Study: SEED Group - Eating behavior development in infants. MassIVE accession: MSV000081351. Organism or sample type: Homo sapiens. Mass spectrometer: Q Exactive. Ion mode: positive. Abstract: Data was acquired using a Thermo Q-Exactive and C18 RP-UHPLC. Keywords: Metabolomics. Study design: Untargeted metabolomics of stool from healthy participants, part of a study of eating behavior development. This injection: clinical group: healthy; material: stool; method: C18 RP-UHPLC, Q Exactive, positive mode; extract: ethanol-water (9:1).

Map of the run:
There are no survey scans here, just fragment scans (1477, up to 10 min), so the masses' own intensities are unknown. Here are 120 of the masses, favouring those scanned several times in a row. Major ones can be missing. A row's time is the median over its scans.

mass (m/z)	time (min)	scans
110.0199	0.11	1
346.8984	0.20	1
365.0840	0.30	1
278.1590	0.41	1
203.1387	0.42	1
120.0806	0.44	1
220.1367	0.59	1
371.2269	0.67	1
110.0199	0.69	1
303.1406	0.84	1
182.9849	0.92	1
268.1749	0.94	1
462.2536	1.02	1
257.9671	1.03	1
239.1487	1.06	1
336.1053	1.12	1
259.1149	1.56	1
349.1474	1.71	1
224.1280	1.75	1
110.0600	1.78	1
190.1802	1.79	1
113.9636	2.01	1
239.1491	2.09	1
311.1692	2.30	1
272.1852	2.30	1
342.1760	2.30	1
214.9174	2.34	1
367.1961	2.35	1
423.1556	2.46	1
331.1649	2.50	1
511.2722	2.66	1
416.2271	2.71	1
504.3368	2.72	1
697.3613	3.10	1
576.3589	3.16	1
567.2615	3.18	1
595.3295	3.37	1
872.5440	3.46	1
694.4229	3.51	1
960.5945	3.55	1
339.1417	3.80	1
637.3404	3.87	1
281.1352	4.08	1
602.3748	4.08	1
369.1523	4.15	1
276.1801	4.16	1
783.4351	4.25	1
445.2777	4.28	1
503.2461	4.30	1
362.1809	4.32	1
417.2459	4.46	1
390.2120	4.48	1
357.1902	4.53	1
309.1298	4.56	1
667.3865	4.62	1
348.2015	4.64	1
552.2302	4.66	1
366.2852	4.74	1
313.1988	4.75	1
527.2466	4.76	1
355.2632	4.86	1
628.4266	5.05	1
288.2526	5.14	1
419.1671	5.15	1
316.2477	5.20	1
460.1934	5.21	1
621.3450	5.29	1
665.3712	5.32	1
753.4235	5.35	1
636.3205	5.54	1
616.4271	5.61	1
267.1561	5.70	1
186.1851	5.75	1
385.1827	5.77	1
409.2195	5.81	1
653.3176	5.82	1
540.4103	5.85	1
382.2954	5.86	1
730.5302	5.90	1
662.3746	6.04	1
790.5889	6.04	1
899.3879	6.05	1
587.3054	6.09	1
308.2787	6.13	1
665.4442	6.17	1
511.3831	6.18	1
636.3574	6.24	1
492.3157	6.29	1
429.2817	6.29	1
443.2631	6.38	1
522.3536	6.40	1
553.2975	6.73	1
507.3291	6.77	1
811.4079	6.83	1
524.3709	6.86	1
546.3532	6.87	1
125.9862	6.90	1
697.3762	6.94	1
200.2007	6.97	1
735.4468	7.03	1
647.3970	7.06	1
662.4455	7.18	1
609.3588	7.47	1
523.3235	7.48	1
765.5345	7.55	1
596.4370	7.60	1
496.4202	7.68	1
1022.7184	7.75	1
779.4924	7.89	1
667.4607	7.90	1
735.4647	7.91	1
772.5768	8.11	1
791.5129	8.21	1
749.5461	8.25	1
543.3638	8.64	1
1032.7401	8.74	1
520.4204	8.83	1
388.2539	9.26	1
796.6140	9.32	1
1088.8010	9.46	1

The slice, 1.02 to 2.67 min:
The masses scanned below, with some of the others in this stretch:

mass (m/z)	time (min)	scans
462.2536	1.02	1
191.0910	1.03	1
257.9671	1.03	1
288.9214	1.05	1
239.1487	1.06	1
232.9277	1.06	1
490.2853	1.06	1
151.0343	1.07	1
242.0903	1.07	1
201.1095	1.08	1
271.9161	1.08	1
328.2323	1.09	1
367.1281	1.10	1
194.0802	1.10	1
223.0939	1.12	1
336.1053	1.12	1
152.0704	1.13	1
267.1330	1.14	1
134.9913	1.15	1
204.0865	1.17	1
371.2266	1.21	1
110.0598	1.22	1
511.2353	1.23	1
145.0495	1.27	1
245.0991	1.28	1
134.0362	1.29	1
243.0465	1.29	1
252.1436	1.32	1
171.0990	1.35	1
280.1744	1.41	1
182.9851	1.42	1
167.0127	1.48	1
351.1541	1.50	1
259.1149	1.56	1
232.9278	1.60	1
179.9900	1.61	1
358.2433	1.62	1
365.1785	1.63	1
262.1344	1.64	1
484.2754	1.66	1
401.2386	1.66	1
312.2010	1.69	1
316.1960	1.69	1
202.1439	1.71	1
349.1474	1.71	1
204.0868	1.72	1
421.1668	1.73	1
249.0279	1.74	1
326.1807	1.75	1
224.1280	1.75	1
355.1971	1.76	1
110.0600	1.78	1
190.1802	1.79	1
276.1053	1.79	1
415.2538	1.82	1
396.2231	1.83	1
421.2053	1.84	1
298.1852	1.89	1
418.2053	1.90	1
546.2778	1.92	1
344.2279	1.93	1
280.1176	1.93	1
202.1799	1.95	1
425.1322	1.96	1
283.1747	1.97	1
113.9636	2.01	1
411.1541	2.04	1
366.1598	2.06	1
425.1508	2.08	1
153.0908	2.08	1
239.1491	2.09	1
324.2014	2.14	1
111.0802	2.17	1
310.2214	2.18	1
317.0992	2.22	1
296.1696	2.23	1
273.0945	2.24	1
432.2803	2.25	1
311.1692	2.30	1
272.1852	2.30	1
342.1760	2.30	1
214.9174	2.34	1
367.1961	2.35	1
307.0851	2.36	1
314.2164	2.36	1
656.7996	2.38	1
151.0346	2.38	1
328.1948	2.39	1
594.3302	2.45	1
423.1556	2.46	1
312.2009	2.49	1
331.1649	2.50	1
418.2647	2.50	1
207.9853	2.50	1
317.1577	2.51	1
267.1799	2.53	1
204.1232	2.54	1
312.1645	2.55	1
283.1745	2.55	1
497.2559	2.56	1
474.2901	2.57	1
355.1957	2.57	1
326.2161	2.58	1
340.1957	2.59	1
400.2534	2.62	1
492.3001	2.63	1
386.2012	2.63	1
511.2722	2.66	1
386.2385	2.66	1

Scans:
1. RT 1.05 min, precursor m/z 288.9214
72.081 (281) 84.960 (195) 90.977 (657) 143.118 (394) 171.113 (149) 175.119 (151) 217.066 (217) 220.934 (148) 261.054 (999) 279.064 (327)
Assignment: Likely inorganic or metal-containing ion. A better scan would help confirm this. Confidence 0.78.

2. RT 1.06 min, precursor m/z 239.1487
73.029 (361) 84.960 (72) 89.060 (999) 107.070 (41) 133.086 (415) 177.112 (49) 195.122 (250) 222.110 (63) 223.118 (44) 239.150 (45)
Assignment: [M+H]+ of C10H22O6, probably pentaethylene glycol, OCCOCCOCCOCCOCCO. Confidence 0.87. Likely class: Organooxygen compounds.
Structure candidates for C10H22O6 [M+H]+, most likely first:
pentaethylene glycol, OCCOCCOCCOCCOCCO: 87%
none of these: 13%
Assigned peaks:
239.150 = C10H23O6+ precursor
223.118 = C9H19O6+ loss of CH4
195.122 = C8H19O5+ loss of C2H4O
177.112 = C8H17O4+ loss of C2H6O2
107.070 = C4H11O3+
89.060 = C4H9O2+
73.029 = C3H5O2+

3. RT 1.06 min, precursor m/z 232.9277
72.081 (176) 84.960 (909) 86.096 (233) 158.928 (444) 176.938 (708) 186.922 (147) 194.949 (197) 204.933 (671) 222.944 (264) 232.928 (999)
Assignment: Likely inorganic or metal-containing ion. Confidence 0.80.

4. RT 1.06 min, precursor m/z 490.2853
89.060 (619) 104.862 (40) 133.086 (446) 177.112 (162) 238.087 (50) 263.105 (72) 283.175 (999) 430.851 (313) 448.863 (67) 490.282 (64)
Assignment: Fragments with one fitting formula: 89.060 C4H9O2+. Formula candidates: C20H44NO12+, score 0.49.

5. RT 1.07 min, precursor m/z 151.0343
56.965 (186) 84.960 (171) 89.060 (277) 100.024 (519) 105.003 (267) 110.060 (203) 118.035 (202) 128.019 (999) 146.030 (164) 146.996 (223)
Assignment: Unknown.

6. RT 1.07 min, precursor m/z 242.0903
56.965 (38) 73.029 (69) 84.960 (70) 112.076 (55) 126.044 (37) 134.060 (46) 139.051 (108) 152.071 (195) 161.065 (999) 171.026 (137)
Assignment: Fragments with one fitting formula: 152.071 C8H10NO2+, 112.076 C6H10NO+, 73.029 C3H5O2+.

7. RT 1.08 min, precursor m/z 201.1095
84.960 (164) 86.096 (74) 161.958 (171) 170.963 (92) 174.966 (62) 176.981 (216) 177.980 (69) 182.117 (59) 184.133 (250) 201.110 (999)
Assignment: Unassigned.

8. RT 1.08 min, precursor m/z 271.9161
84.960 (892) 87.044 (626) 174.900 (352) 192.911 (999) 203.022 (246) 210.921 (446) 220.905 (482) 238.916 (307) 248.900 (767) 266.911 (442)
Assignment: Likely inorganic or metal-containing ion. Confidence 0.80.

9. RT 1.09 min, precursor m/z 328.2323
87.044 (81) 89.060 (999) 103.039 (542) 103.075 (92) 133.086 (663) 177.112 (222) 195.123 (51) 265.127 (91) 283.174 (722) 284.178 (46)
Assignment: Ion C14H34NO7+, likely [M+NH4]+ of C14H30O7; structure open. Confidence 0.86. Likely class: Organooxygen compounds.
Structure candidates for C14H30O7 [M+NH4]+, most likely first:
CCOCCOCCOCCOCCOCCOCCO: 54%
none of these: 46%
Assigned peaks:
283.174 = C12H27O7+ loss of C2H7N
195.123 = C8H19O5+
177.112 = C8H17O4+
103.075 = C5H11O2+
103.039 = C4H7O3+
89.060 = C4H9O2+
87.044 = C4H7O2+

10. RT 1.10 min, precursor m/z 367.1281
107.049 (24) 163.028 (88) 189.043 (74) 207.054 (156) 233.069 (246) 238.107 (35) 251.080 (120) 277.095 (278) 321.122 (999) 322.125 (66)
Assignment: Formula candidates: C12H23N4O7S+, score 0.24.

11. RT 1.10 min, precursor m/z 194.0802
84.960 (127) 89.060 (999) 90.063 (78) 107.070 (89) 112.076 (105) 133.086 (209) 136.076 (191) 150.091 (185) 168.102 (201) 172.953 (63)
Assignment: Ion C10H12NO3+, likely [M+H]+ of C10H11NO3; structure open. Confidence 0.71.
Assigned peaks:
150.091 = C9H12NO+ loss of CO2
136.076 = C8H10NO+ loss of C2H2O2
112.076 = C6H10NO+ loss of C4H2O2
89.060 = C4H9O2+

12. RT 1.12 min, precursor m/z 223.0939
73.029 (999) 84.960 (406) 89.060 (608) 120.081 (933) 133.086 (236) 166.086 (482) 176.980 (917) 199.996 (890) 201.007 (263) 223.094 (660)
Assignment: Fragments with one fitting formula: 120.081 C8H10N+, 89.060 C4H9O2+, 73.029 C3H5O2+.

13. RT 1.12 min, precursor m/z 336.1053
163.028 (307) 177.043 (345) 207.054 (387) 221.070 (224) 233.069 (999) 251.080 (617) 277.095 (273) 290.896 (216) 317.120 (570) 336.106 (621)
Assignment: Ion formula probably C14H19NNaO7+. This ion alone may not settle the call.

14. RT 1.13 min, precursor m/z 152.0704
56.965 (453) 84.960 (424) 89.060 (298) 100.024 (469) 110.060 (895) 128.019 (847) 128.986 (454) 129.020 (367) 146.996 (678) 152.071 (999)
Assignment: Ion C8H10NO2+, likely [M+H]+ of C8H9NO2; structure open. Some main peaks are unassigned, so the spectrum may be mixed.

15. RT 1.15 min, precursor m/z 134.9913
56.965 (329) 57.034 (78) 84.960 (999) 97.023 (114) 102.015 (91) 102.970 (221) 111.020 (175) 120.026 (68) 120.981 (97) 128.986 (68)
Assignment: Likely inorganic or metal-containing ion. A better scan would help confirm this. Confidence 0.78.

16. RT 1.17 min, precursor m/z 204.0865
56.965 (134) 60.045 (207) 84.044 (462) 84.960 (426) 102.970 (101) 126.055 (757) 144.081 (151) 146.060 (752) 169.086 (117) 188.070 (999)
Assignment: Ion formula C8H14NO5+; adduct and structure open. Some main peaks are unassigned, so the spectrum may be mixed.

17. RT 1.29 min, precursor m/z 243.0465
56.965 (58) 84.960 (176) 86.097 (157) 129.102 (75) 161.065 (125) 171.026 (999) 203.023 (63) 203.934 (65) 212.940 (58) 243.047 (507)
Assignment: Not annotated.

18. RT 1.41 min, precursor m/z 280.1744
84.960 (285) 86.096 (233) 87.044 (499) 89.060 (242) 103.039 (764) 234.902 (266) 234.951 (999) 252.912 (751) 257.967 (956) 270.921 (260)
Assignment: Fragments with one fitting formula: 103.039 C4H7O3+, 89.060 C4H9O2+, 87.044 C4H7O2+, 86.096 C5H12N+.

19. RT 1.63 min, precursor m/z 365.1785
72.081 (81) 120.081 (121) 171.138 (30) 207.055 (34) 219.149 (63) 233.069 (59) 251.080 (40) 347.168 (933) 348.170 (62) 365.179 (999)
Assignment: Ion formula probably C15H26N4NaO5+. This ion alone may not settle the call. Confidence 0.73.
Assigned peaks:
365.179 = C15H26N4NaO5+ precursor
347.168 = C15H24N4NaO4+ loss of H2O
219.149 = C13H19N2O+
120.081 = C8H10N+
72.081 = C4H10N+

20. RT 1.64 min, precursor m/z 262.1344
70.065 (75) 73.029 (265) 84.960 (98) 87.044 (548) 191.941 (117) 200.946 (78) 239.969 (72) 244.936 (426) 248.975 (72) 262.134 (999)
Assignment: Fragments with one fitting formula: 70.065 C4H8N+.

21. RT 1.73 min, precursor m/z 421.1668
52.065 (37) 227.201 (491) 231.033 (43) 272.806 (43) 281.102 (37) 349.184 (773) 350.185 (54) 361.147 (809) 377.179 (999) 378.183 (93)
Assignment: Ion C16H30NaO11+, likely [M+Na]+ of C16H30O11; structure open. Confidence 0.77.
Structure candidates for C16H30O11 [M+Na]+, most likely first:
O=C(O)C(=O)OCCOCCOCCOCCOCCOCCOCCO (in silico): 20%
none of these: 80%
Assigned peaks:
377.179 = C15H30NaO9+ loss of CO2
361.147 = C14H26NaO9+ loss of C2H4O2
349.184 = C14H30NaO8+ loss of C2O3

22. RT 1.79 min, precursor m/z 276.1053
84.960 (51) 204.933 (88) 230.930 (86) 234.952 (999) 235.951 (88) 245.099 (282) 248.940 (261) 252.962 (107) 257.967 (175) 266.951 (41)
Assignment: Reads as calcium adduct ion (CaC9H22N3O2S+). Confidence 0.53.

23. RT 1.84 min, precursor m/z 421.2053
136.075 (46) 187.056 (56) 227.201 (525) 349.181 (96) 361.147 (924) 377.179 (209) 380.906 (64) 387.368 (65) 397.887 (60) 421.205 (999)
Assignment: Ion formula probably C24H26FN4O2+. A better scan would help confirm this. Confidence 0.55.
Structure candidates for C24H25FN4O2 [M+H]+, most likely first:
COC1CCC(C(=O)Nc2cc(-c3ccnc(Nc4ccc(F)cc4)c3)ccn2)CC1: 21%
none of these: 79%
Assigned peaks:
421.205 = C24H26FN4O2+ precursor
361.147 = C21H18FN4O+ loss of C3H8O
349.181 = C21H22FN4+ loss of C3H4O2
187.056 = C12H8FO+
136.075 = C8H10NO+

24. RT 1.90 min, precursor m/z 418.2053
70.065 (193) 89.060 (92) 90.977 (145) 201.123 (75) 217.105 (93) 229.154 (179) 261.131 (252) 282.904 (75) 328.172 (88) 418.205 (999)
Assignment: Fragments with one fitting formula: 89.060 C4H9O2+, 70.065 C4H8N+.

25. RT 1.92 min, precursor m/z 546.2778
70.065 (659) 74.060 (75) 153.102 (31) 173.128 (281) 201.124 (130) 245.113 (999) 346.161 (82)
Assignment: Ion formula probably C23H40N5O10+. This spectrum alone may not be enough to confirm it. Confidence 0.55.
Assigned peaks:
346.161 = C14H24N3O7+
245.113 = C10H17N2O5+
201.124 = C9H17N2O3+
173.128 = C8H17N2O2+
74.060 = C3H8NO+
70.065 = C4H8N+

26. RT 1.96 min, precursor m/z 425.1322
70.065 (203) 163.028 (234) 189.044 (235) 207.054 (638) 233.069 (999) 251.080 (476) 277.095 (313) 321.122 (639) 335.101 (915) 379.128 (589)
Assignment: Mass differences fit CH2O2 to 379.128. Fragments with one fitting formula: 70.065 C4H8N+. Formula candidates: C20H20F3N2O5+, score 0.24.

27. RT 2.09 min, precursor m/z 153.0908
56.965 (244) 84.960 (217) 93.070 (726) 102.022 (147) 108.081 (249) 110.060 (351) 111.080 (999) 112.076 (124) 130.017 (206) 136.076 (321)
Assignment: Ion formula C9H13O2+; adduct and structure open.

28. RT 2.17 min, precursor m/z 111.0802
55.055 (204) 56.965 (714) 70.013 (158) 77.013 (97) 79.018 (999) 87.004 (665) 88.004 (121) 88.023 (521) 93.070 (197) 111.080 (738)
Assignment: Ion C7H11O+, likely [M+H]+ of C7H10O; structure open. Some main peaks are unassigned, so the spectrum may be mixed.

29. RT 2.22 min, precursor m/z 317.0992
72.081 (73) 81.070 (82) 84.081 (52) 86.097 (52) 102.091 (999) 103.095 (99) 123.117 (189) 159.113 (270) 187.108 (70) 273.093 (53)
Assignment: Fragments with one fitting formula: 159.113 C7H15N2O2+, 123.117 C9H15+, 102.091 C5H12NO+, 86.097 C5H12N+, 84.081 C5H10N+, 81.070 C6H9+, 72.081 C4H10N+.

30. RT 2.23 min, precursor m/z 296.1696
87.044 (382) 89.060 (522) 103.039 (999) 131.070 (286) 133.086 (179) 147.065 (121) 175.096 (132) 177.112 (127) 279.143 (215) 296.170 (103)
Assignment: [M+NH4]+ of C12H22O7; best candidate, uncertain: 1,4,7,10,13,16-hexaoxacyclooctadecan-2-one, O=C1COCCOCCOCCOCCOCCO1. Confidence 0.66.
Structure candidates for C12H22O7 [M+NH4]+, most likely first:
1,4,7,10,13,16-hexaoxacyclooctadecan-2-one, O=C1COCCOCCOCCOCCOCCO1: 66%
none of these: 34%
Assigned peaks:
296.170 = C12H26NO7+ precursor
279.143 = C12H23O7+ loss of NH3
177.112 = C8H17O4+
175.096 = C8H15O4+
147.065 = C6H11O4+
131.070 = C6H11O3+
103.039 = C4H7O3+
89.060 = C4H9O2+
87.044 = C4H7O2+

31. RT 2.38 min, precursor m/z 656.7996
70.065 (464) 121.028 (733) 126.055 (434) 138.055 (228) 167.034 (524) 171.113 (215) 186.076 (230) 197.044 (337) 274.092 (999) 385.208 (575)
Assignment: Fragments with one fitting formula: 138.055 C7H8NO2+, 126.055 C6H8NO2+, 70.065 C4H8N+.

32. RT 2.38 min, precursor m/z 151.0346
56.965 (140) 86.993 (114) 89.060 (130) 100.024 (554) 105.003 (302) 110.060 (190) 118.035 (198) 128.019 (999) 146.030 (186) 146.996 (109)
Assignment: Reads as magnesium adduct ion (MgC5H7N2O2+). A better scan would help confirm this. Confidence 0.74.

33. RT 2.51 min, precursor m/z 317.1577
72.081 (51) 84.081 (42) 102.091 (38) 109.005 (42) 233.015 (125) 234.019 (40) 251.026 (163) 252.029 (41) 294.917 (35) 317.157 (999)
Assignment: Fragments with one fitting formula: 102.091 C5H12NO+, 84.081 C5H10N+, 72.081 C4H10N+.

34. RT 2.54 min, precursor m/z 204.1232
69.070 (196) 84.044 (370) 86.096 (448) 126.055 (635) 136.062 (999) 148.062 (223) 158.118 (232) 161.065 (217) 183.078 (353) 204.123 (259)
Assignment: Ion formula probably C9H18NO4+.

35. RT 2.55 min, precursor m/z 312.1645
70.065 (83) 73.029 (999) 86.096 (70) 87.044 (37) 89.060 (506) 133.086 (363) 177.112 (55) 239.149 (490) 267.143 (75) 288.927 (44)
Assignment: Ion C12H26NO8+, likely [M+NH4]+ of C12H22O8; structure open. Confidence 0.73. Likely class: Carboxylic acids and derivatives.
Structure candidates for C12H22O8 [M+NH4]+, most likely first:
O=COCCOCCOCCOCCOCCOC=O (in silico): 18%
none of these: 82%
Assigned peaks:
267.143 = C11H23O7+ loss of CH3NO
239.149 = C10H23O6+ loss of C2H3NO2
177.112 = C8H17O4+
89.060 = C4H9O2+
73.029 = C3H5O2+

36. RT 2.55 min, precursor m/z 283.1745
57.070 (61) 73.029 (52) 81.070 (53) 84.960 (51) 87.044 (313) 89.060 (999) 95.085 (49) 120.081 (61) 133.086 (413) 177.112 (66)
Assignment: [M+H]+ of C12H26O7; best candidate, uncertain: Hexaethylene glycol, OCCOCCOCCOCCOCCOCCO. Confidence 0.64.
Structure candidates for C12H26O7 [M+H]+, most likely first:
Hexaethylene glycol, OCCOCCOCCOCCOCCOCCO: 64%
none of these: 36%
Assigned peaks:
177.112 = C8H17O4+
95.085 = C7H11+
89.060 = C4H9O2+
87.044 = C4H7O2+
81.070 = C6H9+
73.029 = C3H5O2+
57.070 = C4H9+

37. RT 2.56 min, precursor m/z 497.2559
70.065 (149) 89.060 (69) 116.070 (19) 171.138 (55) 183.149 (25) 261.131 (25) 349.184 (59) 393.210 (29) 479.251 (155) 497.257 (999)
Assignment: Fragments with one fitting formula: 116.070 C5H10NO2+, 89.060 C4H9O2+, 70.065 C4H8N+.

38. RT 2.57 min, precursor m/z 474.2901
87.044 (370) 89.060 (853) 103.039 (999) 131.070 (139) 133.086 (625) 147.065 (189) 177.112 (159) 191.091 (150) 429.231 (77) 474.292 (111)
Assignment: Ion C20H44NO11+, likely [M+NH4]+ of C20H40O11; structure open. Confidence 0.97.
Structure candidates for C20H40O11 [M+NH4]+, most likely first:
CCOC(=O)COCCOCCOCCOCCOCCOCCOCCOCCO (in silico): 19%
none of these: 81%
Assigned peaks:
474.292 = C20H44NO11+ precursor
429.231 = C18H37O11+ loss of C2H7N
191.091 = C8H15O5+
177.112 = C8H17O4+
147.065 = C6H11O4+
131.070 = C6H11O3+
103.039 = C4H7O3+
89.060 = C4H9O2+
87.044 = C4H7O2+

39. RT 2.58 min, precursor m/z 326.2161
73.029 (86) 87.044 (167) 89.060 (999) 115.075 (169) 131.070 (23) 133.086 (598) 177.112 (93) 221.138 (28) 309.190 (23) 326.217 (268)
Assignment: Ion C14H32NO7+, likely [M+NH4]+ of C14H28O7; structure open. Confidence 0.93.
Structure candidates, most likely first:
21-Crown-7, C1COCCOCCOCCOCCOCCOCCO1 as [M+NH4]+: 45%
C=COCCOCCOCCOCCOCCOCCO as [M+NH4]+: 12%
2-methyl-1,3,6,9,12,15,18-heptaoxacycloicosane, CC1OCCOCCOCCOCCOCCOCCO1 as [M+NH4]+: 7%
NCCOCCOCCOCCOCCOCCOCCO as [M+H]+: 3%
none of these: 33%
Assigned peaks:
326.217 = C14H32NO7+ precursor
177.112 = C8H17O4+
115.075 = C6H11O2+
89.060 = C4H9O2+
87.044 = C4H7O2+
73.029 = C3H5O2+

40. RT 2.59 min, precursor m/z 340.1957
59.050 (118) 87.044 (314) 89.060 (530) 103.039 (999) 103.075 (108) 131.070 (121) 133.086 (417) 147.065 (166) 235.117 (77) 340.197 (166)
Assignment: [M+NH4]+ of C14H26O8; best candidate, uncertain: 1,4,7,10,13,16,19-heptaoxacyclohenicosan-2-one, O=C1COCCOCCOCCOCCOCCOCCO1. Confidence 0.64.
Structure candidates for C14H26O8 [M+NH4]+, most likely first:
1,4,7,10,13,16,19-heptaoxacyclohenicosan-2-one, O=C1COCCOCCOCCOCCOCCOCCO1: 64%
none of these: 36%
Assigned peaks:
340.197 = C14H30NO8+ precursor
235.117 = C10H19O6+
147.065 = C6H11O4+
131.070 = C6H11O3+
103.075 = C5H11O2+
103.039 = C4H7O3+
89.060 = C4H9O2+
87.044 = C4H7O2+
59.050 = C3H7O+

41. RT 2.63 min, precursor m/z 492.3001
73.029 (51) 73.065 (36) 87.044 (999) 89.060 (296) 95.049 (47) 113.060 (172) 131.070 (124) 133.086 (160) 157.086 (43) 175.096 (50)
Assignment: [M+NH4]+ of C20H42O12; a weak lead is OCCOCCOCCOCCOCCOOCCOCCOCCOCCOCCO or something close to it. Confidence 0.52. Likely class: Organooxygen compounds.
Structure candidates for C20H42O12 [M+NH4]+, most likely first:
OCCOCCOCCOCCOCCOOCCOCCOCCOCCOCCO: 20%
none of these: 80%
Assigned peaks:
175.096 = C8H15O4+
157.086 = C8H13O3+
131.070 = C6H11O3+
113.060 = C6H9O2+
95.049 = C6H7O+
89.060 = C4H9O2+
87.044 = C4H7O2+
73.029 = C3H5O2+

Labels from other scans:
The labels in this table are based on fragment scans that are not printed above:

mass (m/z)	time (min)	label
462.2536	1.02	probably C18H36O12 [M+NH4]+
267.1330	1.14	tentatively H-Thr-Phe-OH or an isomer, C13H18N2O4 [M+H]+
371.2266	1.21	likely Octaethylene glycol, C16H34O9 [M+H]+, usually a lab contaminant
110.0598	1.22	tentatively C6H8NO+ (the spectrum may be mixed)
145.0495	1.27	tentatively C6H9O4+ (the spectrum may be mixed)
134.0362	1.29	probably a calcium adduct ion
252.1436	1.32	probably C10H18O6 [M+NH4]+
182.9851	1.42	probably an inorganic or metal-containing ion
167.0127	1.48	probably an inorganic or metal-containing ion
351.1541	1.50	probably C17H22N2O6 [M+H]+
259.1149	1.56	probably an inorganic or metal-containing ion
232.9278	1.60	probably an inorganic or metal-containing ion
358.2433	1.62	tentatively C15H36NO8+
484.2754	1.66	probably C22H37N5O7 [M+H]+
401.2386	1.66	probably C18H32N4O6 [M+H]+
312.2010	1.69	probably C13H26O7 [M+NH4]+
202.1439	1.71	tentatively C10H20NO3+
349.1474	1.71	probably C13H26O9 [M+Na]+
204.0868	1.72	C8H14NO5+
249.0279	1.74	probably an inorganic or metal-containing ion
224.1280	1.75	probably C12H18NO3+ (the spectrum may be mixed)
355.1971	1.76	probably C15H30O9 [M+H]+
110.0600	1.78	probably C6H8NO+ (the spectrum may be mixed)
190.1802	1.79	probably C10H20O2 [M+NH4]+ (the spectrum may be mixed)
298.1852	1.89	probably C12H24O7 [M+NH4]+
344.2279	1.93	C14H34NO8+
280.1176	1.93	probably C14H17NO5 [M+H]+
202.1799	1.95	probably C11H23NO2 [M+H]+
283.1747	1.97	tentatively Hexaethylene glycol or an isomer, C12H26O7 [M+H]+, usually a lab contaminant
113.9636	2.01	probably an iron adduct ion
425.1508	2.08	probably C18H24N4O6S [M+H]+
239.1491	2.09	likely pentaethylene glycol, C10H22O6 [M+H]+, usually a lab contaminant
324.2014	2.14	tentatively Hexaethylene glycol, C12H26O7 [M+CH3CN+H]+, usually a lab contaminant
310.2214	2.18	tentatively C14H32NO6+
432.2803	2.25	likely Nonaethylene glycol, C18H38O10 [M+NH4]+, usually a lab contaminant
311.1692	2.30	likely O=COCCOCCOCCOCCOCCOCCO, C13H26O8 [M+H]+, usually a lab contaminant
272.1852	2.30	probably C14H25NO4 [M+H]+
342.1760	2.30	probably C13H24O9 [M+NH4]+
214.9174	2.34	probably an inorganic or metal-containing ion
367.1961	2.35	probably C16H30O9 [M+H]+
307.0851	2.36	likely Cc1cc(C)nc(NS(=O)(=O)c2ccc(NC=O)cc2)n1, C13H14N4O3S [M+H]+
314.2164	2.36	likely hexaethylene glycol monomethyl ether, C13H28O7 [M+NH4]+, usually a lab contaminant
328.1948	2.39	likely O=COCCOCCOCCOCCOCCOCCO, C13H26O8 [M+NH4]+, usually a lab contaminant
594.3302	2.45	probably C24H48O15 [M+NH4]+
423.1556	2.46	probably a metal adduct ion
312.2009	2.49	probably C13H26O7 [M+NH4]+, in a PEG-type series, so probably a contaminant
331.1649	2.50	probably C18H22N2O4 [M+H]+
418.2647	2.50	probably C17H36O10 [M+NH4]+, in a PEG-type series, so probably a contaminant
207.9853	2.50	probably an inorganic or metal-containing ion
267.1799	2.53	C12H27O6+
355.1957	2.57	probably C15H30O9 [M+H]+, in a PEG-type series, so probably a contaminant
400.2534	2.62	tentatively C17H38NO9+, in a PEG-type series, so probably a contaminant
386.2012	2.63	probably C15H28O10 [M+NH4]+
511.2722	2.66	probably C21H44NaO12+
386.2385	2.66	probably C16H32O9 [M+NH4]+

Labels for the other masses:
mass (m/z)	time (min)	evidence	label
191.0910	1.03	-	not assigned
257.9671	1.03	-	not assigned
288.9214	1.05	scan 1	probably an inorganic or metal-containing ion
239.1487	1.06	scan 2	likely pentaethylene glycol, C10H22O6 [M+H]+, usually a lab contaminant
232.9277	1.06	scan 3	probably an inorganic or metal-containing ion
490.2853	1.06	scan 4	not assigned
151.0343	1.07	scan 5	not assigned
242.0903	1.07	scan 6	not assigned
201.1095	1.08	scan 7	not assigned
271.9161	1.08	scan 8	probably an inorganic or metal-containing ion
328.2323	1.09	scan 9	probably C14H30O7 [M+NH4]+
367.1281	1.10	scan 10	not assigned
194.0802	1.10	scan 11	probably C10H11NO3 [M+H]+
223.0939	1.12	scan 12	not assigned
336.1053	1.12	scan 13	tentatively C14H19NNaO7+
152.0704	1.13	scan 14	probably C8H9NO2 [M+H]+ (the spectrum may be mixed)
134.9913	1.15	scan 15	probably an inorganic or metal-containing ion
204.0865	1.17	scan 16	probably C8H14NO5+ (the spectrum may be mixed)
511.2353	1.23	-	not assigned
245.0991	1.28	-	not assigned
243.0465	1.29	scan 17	not assigned
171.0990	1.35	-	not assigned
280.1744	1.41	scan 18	not assigned
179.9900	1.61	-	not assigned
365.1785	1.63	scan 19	tentatively C15H26N4NaO5+
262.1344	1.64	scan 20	not assigned
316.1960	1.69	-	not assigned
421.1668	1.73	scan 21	probably C16H30O11 [M+Na]+
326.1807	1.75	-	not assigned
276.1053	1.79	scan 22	probably a calcium adduct ion
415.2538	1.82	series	probably an ethoxylated polymer, in a series 44.026 Da apart in neutral mass
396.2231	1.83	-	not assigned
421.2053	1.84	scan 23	tentatively C24H26FN4O2+
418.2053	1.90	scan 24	not assigned
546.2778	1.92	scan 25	tentatively C23H40N5O10+
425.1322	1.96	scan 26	not assigned
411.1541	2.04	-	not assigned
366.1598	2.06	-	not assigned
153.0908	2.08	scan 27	probably C9H13O2+
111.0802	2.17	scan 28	probably C7H10O [M+H]+ (the spectrum may be mixed)
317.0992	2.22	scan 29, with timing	probably [M+K]+ of the molecule that gives 296.1696 (tentatively 1,4,7,10,13,16-hexaoxacyclooctadecan-2-one), usually a lab contaminant
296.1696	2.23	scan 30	tentatively 1,4,7,10,13,16-hexaoxacyclooctadecan-2-one, C12H22O7 [M+NH4]+, usually a lab contaminant
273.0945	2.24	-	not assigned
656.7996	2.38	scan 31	not assigned
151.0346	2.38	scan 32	probably a magnesium adduct ion
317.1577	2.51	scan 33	not assigned
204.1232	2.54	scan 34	tentatively C9H18NO4+
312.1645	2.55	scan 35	probably C12H22O8 [M+NH4]+
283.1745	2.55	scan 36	tentatively Hexaethylene glycol, C12H26O7 [M+H]+, usually a lab contaminant
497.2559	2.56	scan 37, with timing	probably [M+Na]+ of the molecule that gives 492.3001 (tentatively OCCOCCOCCOCCOCCOOCCOCCOCCOCCOCCO or an isomer), usually a lab contaminant
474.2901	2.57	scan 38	probably C20H40O11 [M+NH4]+
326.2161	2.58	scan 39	probably C14H28O7 [M+NH4]+
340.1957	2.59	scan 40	tentatively 1,4,7,10,13,16,19-heptaoxacyclohenicosan-2-one, C14H26O8 [M+NH4]+, usually a lab contaminant
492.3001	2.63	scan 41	tentatively OCCOCCOCCOCCOCCOOCCOCCOCCOCCOCCO or an isomer, C20H42O12 [M+NH4]+, usually a lab contaminant

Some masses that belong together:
- At 2.23 min, 2 masses probably come from one molecule, tentatively 1,4,7,10,13,16-hexaoxacyclooctadecan-2-one (C12H22O7), usually a lab contaminant: 296.1696 [M+NH4]+ and 317.0992 [M+K]+.
- At 2.63 min, 2 masses probably come from one molecule, tentatively OCCOCCOCCOCCOCCOOCCOCCOCCOCCOCCO or an isomer (C20H42O12), usually a lab contaminant: 492.3001 [M+NH4]+ and 497.2559 [M+Na]+.